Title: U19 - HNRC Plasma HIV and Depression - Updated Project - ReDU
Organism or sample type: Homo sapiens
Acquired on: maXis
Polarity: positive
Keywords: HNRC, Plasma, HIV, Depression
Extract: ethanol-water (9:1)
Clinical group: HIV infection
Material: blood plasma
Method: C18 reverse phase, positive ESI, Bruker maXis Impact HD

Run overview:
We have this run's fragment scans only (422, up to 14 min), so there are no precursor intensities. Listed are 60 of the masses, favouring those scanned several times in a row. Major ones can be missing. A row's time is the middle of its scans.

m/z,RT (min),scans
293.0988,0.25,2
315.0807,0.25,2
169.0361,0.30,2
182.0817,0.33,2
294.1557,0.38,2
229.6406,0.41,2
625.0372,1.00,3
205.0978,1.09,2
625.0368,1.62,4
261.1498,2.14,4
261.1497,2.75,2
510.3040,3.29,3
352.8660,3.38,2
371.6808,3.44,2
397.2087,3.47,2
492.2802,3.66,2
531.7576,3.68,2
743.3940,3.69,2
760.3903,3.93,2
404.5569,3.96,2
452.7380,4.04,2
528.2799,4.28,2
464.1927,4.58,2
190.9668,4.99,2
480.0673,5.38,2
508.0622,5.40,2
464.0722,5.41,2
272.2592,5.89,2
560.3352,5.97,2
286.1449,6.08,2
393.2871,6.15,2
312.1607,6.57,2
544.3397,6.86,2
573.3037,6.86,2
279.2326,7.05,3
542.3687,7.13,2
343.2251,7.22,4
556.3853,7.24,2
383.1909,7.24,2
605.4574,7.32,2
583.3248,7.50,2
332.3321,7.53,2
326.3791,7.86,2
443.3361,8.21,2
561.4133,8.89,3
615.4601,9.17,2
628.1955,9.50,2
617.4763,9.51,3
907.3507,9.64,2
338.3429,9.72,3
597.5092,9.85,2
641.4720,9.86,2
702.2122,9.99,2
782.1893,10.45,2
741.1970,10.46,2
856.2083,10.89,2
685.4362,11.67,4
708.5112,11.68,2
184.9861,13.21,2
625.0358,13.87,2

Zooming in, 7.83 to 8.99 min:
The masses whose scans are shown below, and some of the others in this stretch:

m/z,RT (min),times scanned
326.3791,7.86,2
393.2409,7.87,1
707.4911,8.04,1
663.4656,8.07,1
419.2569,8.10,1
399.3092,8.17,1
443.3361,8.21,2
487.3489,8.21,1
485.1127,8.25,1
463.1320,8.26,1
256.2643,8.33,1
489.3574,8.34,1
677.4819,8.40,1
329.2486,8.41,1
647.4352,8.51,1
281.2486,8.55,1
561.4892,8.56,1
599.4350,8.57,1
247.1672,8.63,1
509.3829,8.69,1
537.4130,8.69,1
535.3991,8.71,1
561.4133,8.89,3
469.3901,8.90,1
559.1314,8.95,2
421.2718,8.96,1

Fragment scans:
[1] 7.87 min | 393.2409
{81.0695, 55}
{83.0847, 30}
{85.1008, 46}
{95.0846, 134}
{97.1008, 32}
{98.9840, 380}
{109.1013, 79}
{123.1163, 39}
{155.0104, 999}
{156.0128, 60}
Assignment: Ion formula C19H38O6P+; adduct and structure open.
Peaks: m/z 155.0104 C3H8O5P+; m/z 109.1013 C8H13+; m/z 98.9840 H4O4P+; m/z 95.0846 C7H11+; m/z 85.1008 C6H13+; m/z 81.0695 C6H9+

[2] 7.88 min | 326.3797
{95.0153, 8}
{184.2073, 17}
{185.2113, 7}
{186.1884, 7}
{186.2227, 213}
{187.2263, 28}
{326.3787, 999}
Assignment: Ion formula C22H48N+; adduct and structure open. A better scan would help confirm this.

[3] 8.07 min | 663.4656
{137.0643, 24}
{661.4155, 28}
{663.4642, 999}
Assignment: Ion formula probably C33H68NaO11+. Another ion of the same compound would help confirm this.

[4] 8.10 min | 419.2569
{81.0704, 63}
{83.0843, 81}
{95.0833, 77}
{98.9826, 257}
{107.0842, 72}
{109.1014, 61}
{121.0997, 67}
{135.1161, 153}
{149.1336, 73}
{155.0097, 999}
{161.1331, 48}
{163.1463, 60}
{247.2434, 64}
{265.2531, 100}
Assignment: Ion formula C21H40O6P+; adduct and structure open. Likely class: Glycerophospholipids.
Peaks: m/z 265.2531 C18H33O+; m/z 161.1331 C12H17+; m/z 155.0097 C3H8O5P+; m/z 135.1161 C10H15+; m/z 109.1014 C8H13+; m/z 81.0704 C6H9+

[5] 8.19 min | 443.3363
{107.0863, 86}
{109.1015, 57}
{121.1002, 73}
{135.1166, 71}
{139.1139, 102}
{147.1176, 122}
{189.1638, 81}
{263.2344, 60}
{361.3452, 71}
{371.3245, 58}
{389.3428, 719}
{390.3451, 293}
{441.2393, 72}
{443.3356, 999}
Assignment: Fragments with one fitting formula: 147.1176 C11H15+, 135.1166 C10H15+, 109.1015 C8H13+, 107.0863 C8H11+.

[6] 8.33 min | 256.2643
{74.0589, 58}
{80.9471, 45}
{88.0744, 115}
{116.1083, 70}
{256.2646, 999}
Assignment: Ion formula C16H34NO+; adduct and structure open.

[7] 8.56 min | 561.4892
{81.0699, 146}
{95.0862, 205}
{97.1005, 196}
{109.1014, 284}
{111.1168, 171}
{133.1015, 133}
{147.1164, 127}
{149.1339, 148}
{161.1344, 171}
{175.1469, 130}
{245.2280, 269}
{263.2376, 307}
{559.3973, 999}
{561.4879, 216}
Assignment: Ion formula C36H65O4+; adduct and structure open.
Peaks: m/z 561.4879 precursor; m/z 263.2376 C18H31O+; m/z 147.1164 C11H15+; m/z 133.1015 C10H13+; m/z 111.1168 C8H15+; m/z 109.1014 C8H13+; m/z 97.1005 C7H13+; m/z 95.0862 C7H11+; m/z 81.0699 C6H9+

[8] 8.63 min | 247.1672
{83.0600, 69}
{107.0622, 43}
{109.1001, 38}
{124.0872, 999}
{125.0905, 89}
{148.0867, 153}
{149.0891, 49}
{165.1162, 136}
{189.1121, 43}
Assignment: Ion formula probably C12H19N6+.
Peaks: m/z 148.0867 C8H10N3+ (C4H9N3 lost); m/z 124.0872 C6H10N3+; m/z 83.0600 C4H7N2+

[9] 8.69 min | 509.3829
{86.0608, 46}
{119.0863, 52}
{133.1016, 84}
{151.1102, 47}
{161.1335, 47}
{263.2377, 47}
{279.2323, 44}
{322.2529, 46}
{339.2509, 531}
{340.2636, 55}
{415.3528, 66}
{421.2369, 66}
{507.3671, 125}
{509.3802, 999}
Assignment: Fragments with one fitting formula: 133.1016 C10H13+, 119.0863 C9H11+, 86.0608 C4H8NO+.

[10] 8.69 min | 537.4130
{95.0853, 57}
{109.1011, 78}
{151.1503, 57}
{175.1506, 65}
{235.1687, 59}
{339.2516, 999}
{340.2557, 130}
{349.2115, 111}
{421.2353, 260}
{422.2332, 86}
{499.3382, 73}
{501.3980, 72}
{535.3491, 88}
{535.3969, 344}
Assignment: Fragments with one fitting formula: 109.1011 C8H13+, 95.0853 C7H11+.

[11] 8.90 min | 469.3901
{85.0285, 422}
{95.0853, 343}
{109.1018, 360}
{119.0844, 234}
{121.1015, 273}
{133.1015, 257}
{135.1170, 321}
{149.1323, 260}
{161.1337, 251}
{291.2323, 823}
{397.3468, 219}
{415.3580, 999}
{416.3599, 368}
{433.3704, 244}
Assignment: Ion formula probably C28H53O5+. A better scan would help confirm this.
Peaks: m/z 415.3580 C28H47O2+ (3 H2O lost); m/z 397.3468 C28H45O+; m/z 149.1323 C11H17+; m/z 135.1170 C10H15+; m/z 133.1015 C10H13+; m/z 121.1015 C9H13+; m/z 109.1018 C8H13+; m/z 95.0853 C7H11+; m/z 85.0285 C4H5O2+

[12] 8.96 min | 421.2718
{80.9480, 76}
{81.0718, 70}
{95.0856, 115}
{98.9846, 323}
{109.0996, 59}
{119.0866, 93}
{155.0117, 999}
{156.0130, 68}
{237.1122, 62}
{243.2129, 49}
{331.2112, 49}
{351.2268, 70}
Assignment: Ion formula probably C21H42O6P+. A better scan would help confirm this.

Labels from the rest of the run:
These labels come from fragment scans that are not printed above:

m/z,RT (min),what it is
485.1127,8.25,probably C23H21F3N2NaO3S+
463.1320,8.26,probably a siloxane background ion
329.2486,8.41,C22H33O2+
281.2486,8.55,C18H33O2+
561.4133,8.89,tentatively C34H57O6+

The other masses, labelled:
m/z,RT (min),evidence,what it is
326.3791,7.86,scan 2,probably C22H48N+
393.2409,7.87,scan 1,C19H38O6P+
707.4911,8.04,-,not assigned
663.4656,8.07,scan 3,tentatively C33H68NaO11+
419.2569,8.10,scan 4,C21H40O6P+
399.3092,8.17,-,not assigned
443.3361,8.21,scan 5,not assigned
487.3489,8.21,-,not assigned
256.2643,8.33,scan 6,probably C16H34NO+
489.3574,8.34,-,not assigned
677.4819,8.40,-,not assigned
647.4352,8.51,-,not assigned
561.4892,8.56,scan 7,C36H65O4+
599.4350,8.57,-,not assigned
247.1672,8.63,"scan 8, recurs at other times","tentatively C12H19N6+ (perhaps background, or a peak's tail)"
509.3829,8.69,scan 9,not assigned
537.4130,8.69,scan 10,not assigned
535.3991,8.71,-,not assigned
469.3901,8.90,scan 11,tentatively C28H53O5+
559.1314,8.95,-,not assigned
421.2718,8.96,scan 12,tentatively C21H42O6P+